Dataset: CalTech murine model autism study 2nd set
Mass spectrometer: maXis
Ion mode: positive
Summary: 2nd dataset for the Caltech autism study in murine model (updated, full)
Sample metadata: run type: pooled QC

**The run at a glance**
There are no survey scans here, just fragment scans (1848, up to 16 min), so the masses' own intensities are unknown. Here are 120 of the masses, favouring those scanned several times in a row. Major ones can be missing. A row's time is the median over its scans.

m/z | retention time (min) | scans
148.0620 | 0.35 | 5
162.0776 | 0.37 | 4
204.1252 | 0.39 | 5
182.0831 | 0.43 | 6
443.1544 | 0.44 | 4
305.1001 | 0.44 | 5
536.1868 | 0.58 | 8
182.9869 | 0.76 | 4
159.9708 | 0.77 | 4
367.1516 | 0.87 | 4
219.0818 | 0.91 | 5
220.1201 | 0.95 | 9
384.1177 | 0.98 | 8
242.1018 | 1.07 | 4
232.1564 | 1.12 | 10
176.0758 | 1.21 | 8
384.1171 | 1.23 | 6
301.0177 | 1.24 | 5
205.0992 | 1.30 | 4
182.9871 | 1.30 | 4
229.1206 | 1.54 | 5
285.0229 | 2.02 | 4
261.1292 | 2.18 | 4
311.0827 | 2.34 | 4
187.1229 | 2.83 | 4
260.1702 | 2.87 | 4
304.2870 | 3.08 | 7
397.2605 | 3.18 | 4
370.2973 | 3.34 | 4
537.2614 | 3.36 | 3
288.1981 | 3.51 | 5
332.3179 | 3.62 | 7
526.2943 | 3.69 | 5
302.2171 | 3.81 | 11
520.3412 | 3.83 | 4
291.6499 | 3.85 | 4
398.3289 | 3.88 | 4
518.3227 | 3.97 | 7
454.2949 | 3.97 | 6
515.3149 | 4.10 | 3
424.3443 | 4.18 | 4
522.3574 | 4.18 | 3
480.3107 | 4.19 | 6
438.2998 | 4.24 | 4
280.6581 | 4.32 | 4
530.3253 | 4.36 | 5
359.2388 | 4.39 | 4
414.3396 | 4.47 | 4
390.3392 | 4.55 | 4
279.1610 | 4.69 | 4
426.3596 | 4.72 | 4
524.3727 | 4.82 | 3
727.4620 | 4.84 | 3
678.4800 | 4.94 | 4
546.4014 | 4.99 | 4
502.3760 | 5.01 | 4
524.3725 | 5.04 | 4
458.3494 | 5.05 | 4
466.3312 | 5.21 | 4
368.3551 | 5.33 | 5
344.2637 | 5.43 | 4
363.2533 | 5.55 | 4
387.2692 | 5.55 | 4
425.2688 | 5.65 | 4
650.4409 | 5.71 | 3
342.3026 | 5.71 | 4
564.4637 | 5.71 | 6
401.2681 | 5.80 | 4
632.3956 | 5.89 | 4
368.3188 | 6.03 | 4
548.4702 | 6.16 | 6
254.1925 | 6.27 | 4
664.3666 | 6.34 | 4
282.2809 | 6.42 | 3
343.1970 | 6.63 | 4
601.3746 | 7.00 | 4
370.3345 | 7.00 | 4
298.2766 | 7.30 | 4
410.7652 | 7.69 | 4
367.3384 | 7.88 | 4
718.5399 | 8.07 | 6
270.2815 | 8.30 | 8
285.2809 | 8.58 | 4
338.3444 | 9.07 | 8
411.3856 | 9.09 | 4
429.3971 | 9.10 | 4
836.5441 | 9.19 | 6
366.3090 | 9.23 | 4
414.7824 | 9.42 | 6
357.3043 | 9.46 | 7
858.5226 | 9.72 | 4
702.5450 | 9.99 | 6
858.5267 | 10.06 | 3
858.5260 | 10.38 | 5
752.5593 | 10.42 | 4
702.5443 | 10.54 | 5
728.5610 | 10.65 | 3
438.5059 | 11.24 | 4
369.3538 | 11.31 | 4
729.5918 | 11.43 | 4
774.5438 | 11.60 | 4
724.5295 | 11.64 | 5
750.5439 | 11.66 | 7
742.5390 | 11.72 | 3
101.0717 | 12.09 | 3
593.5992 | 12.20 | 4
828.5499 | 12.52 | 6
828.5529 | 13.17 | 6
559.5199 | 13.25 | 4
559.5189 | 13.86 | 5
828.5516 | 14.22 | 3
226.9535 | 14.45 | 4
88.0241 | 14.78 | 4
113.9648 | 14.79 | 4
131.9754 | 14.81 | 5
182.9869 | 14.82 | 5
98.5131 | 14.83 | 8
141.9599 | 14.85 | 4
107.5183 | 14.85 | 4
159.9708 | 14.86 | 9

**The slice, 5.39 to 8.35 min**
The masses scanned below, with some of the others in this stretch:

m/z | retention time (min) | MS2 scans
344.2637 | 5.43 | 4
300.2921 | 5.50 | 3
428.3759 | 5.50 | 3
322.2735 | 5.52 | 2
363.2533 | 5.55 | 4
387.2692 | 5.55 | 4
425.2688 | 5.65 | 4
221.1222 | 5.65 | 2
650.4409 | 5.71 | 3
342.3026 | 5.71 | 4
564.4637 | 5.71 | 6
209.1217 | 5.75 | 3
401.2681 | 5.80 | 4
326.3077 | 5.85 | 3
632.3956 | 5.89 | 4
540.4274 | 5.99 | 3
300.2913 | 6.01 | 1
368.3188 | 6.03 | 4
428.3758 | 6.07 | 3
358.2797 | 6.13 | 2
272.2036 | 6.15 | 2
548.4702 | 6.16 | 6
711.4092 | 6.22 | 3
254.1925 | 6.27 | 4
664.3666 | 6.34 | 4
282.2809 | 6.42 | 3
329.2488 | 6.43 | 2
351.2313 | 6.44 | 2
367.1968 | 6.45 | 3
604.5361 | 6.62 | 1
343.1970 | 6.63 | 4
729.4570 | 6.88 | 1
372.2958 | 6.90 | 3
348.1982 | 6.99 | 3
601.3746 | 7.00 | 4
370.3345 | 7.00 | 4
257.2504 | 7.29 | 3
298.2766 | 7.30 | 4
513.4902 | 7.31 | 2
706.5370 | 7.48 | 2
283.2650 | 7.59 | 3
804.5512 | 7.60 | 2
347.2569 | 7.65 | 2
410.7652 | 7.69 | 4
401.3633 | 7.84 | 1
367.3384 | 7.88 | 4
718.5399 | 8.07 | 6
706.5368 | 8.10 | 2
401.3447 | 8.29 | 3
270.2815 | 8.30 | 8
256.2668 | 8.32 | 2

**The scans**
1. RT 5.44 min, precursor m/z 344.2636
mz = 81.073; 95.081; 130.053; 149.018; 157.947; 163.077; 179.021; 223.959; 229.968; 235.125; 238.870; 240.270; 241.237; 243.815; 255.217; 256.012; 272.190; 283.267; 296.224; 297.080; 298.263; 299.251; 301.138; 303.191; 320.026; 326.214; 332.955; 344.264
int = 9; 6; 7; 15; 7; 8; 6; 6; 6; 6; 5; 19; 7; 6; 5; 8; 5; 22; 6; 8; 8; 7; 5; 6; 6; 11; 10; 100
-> Not annotated.

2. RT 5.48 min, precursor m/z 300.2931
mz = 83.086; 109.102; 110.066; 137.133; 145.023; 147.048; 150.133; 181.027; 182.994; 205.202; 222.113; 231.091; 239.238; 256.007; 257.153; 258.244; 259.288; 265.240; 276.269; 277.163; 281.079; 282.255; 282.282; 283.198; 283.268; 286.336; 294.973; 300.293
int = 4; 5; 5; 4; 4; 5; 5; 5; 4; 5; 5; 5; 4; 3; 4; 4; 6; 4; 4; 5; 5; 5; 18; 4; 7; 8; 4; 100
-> Ion formula probably C18H38NO2+.

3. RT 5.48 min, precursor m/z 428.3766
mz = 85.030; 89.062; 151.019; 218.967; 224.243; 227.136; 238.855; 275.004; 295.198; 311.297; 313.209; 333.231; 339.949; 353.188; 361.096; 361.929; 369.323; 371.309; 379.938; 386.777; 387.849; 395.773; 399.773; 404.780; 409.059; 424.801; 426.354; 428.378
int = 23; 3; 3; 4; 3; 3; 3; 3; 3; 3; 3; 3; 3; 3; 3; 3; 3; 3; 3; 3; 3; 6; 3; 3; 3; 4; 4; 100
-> Ion formula probably C25H50NO4+.

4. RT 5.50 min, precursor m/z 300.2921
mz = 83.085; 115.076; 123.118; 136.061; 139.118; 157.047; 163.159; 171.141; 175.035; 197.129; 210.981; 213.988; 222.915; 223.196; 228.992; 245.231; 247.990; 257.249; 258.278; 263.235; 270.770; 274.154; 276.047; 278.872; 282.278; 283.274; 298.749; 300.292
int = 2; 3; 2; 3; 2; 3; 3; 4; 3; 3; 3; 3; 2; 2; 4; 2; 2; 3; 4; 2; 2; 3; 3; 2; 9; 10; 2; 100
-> Ion formula probably C18H38NO2+.

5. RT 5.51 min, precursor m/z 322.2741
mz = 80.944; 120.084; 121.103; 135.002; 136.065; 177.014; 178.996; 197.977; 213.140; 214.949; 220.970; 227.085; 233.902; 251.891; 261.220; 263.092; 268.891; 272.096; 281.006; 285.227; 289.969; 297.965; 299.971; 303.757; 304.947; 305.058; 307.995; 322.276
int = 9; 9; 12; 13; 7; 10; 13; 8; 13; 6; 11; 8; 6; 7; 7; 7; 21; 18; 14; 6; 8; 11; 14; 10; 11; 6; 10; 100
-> Ion formula probably C18H37NNaO2+. Another ion of the same compound would help confirm this. Some main peaks are unassigned, so the spectrum may be mixed.

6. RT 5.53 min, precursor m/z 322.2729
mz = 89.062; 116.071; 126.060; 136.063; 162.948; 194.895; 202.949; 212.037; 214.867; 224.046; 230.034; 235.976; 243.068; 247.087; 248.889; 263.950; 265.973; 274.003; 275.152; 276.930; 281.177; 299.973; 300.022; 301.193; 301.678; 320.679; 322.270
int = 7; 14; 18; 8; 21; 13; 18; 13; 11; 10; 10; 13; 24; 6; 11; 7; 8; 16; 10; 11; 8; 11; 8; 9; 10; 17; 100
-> Small ions: 116.071 C5H10NO2+, 89.062 C4H9O2+.

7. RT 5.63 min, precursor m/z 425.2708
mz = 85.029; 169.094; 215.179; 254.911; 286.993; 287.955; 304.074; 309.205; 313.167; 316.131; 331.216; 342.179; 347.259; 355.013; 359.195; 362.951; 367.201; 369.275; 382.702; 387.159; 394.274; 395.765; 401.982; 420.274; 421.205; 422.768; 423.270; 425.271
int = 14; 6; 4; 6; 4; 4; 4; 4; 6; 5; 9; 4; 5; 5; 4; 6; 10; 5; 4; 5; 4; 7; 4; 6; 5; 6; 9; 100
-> Ion formula probably C20H42O7P+. This scan alone may not settle the call.

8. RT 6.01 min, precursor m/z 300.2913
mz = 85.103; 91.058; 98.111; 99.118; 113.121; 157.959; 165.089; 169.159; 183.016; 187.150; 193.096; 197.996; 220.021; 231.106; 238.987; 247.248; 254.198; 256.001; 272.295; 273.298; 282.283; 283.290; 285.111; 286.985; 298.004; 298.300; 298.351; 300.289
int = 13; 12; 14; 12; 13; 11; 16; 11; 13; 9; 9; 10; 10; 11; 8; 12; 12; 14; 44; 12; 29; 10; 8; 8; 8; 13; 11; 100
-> Neutral losses: H2O to 282.283, CO to 272.295. Small ions: 99.118 C7H15+, 85.103 C6H13+.

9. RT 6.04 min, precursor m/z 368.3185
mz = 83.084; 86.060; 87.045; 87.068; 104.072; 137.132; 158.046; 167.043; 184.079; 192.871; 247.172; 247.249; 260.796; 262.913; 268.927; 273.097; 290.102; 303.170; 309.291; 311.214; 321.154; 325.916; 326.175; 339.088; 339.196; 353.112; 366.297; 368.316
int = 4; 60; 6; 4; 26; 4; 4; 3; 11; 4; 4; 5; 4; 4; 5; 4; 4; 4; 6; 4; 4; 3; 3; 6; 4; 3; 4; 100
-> Likely formula C22H41NO3 ([M+H]+, ion C22H42NO3+). Estimated probability 0.98. Class: Carboxylic acids and derivatives.
Annotated peaks:
  368.316 C22H42NO3+ precursor
  137.132 C10H17+
  104.072 C4H10NO2+
  87.045 C4H7O2+
  86.060 C4H8NO+

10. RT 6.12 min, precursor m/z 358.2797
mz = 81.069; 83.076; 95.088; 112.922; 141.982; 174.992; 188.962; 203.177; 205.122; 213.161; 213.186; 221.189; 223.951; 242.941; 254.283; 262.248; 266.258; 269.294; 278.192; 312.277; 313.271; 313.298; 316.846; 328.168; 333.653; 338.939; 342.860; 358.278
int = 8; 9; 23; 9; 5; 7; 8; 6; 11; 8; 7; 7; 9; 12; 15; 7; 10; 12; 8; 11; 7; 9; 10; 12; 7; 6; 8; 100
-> Neutral losses: CH2O2 to 312.277. Small ions: 95.088 C7H11+.

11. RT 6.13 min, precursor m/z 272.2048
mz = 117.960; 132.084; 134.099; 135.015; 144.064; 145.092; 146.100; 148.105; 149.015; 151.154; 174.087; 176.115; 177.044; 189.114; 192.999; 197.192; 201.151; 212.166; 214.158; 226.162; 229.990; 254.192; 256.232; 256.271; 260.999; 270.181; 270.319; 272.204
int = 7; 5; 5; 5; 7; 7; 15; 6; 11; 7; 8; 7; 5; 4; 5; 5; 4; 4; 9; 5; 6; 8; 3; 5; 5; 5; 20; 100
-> Ion formula probably C18H26NO+. This scan alone may not settle the call.

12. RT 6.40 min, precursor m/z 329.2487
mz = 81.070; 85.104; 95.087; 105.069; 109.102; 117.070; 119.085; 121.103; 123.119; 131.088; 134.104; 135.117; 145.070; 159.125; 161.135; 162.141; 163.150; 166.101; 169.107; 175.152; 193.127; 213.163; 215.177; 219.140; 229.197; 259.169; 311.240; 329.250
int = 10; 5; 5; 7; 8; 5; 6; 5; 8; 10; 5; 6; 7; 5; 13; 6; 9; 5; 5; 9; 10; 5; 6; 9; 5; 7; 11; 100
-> The ion is C22H33O2+. Estimated probability 0.97.
Annotated peaks:
  329.250 C22H33O2+ precursor
  311.240 C22H31O+ loss of H2O
  259.169 C17H23O2+ loss of C5H10
  229.197 C17H25+
  219.140 C14H19O2+
  213.163 C16H21+
  163.150 C12H19+
  161.135 C12H17+
  135.117 C10H15+
  131.088 C10H11+
  123.119 C9H15+
  121.103 C9H13+
  119.085 C9H11+
  117.070 C9H9+
  109.102 C8H13+
  95.087 C7H11+
  85.104 C6H13+
  81.070 C6H9+

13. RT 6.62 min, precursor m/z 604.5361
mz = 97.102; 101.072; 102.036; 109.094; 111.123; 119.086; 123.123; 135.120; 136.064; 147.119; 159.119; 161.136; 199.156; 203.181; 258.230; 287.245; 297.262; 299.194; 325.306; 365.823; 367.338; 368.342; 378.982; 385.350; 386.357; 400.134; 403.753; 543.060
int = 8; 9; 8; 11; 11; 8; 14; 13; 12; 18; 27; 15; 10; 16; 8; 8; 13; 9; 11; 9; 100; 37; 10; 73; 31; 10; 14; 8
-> Ion formula probably C38H70NO4+.

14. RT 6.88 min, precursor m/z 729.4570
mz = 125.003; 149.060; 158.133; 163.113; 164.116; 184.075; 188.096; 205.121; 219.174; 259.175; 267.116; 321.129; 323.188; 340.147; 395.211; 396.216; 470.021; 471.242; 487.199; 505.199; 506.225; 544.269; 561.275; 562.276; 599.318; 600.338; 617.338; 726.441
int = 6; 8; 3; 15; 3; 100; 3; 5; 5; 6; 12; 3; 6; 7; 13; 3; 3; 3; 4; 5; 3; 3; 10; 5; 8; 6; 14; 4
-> Ranked ion formulas (unconfirmed): C40H66NaO10+, score 0.11.

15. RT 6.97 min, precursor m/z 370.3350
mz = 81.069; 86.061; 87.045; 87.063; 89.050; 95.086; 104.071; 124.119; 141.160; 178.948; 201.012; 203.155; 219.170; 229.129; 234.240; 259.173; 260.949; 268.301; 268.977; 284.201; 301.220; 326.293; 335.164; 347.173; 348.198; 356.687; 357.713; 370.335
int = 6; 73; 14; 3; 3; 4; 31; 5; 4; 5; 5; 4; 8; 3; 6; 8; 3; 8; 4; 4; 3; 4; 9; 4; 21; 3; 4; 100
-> The ion is C22H44NO3+. Estimated probability 0.98.
Annotated peaks:
  370.335 C22H44NO3+ precursor
  268.301 C18H38N+
  104.071 C4H10NO2+
  95.086 C7H11+
  87.045 C4H7O2+
  86.061 C4H8NO+

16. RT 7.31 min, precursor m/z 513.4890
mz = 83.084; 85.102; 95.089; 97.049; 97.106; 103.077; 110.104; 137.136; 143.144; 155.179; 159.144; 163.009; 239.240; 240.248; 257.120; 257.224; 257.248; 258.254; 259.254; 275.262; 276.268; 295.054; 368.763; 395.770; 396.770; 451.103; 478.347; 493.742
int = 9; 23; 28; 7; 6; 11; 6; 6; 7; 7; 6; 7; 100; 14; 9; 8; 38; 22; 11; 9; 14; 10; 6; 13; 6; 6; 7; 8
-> Ion formula probably C32H65O4+. Estimated probability 0.72.
Annotated peaks:
  275.262 C16H35O3+
  257.248 C16H33O2+
  239.240 C16H31O+
  155.179 C11H23+
  143.144 C9H19O+
  103.077 C5H11O2+
  85.102 C6H13+

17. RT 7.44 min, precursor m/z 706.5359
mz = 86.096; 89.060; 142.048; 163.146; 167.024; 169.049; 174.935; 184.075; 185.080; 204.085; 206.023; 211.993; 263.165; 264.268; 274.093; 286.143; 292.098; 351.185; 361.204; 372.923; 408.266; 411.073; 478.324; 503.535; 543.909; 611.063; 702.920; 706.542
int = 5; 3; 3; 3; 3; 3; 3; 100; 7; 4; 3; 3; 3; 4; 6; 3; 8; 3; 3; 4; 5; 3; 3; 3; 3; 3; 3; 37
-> Probably PC 30:0, C38H76NO8P, as [M+H]+. Estimated probability 0.75.
Annotated peaks:
  706.542 C38H77NO8P+ precursor
  86.096 C5H12N+

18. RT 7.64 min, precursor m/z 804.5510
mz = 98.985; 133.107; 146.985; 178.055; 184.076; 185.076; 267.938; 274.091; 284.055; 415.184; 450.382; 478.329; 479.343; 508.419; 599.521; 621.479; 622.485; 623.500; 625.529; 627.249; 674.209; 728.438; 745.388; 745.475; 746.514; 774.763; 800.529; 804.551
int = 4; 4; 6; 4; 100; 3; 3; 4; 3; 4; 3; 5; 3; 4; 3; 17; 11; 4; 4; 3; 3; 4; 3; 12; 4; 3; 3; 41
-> Probably PC 38:7, C46H78NO8P, as [M+H]+. Estimated probability 0.75.
Annotated peaks:
  804.551 C46H79NO8P+ precursor
  478.329 C24H49NO6P+
  274.091 C18H12NO2+
  146.985 C4H4O4P+
  98.985 H4O4P+

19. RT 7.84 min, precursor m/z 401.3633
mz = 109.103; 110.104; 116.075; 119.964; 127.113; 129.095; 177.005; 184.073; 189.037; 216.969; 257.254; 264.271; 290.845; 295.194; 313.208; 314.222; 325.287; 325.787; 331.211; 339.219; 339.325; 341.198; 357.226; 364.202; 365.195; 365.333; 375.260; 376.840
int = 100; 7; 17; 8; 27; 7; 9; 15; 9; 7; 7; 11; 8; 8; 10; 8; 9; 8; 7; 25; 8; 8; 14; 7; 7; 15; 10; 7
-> Ion formula probably C24H49O4+. Estimated probability 0.59.
Annotated peaks:
  127.113 C8H15O+
  109.103 C8H13+

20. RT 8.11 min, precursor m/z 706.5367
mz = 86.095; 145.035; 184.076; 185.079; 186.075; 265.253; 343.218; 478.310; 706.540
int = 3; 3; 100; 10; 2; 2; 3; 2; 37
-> Probably PC 30:0, C38H76NO8P, as [M+H]+. Estimated probability 0.75.

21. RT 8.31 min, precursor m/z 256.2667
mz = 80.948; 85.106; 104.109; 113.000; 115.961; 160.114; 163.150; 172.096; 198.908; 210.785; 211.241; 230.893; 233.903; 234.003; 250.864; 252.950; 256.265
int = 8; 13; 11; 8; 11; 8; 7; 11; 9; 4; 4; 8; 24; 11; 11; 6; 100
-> Small ions: 104.109 C5H14NO+.

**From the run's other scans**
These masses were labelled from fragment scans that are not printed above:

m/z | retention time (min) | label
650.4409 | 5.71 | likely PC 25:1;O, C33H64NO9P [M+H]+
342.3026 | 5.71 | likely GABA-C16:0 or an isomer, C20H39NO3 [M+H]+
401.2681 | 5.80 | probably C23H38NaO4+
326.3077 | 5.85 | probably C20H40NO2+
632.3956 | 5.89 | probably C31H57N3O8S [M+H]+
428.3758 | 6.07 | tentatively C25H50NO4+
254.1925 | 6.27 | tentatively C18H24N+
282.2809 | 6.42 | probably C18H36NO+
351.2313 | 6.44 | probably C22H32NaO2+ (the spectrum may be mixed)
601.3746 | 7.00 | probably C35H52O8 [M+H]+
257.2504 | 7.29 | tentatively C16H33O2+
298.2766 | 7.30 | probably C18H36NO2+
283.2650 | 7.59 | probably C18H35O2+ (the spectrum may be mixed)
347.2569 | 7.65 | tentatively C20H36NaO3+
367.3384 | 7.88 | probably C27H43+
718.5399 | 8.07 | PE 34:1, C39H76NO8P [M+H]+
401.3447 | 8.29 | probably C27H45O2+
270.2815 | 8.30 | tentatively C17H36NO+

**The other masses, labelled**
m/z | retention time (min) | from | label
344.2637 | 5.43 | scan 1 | unknown
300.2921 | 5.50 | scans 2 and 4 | tentatively C18H38NO2+
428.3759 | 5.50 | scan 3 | tentatively C25H50NO4+
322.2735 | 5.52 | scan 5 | tentatively C18H37NNaO2+ (the spectrum may be mixed)
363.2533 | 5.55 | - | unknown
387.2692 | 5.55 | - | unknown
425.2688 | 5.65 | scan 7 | tentatively C20H42O7P+
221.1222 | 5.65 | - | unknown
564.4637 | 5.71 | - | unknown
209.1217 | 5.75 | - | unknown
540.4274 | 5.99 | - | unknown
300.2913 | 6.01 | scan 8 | unknown
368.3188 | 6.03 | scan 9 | probably C22H41NO3 [M+H]+
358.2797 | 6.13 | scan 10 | unknown
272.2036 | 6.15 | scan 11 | tentatively C18H26NO+
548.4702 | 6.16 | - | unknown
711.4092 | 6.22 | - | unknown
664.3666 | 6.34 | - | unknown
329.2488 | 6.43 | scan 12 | C22H33O2+
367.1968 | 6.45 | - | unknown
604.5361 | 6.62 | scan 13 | tentatively C38H70NO4+
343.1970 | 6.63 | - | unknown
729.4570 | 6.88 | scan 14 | unknown
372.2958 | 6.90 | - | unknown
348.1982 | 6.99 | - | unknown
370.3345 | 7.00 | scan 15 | C22H44NO3+
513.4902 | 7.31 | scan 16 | tentatively C32H65O4+
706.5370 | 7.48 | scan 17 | likely PC 30:0, C38H76NO8P [M+H]+
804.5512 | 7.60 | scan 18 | likely PC 38:7, C46H78NO8P [M+H]+
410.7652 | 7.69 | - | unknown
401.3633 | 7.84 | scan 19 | tentatively C24H49O4+
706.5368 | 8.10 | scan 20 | likely PC 30:0, C38H76NO8P [M+H]+
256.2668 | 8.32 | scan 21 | unknown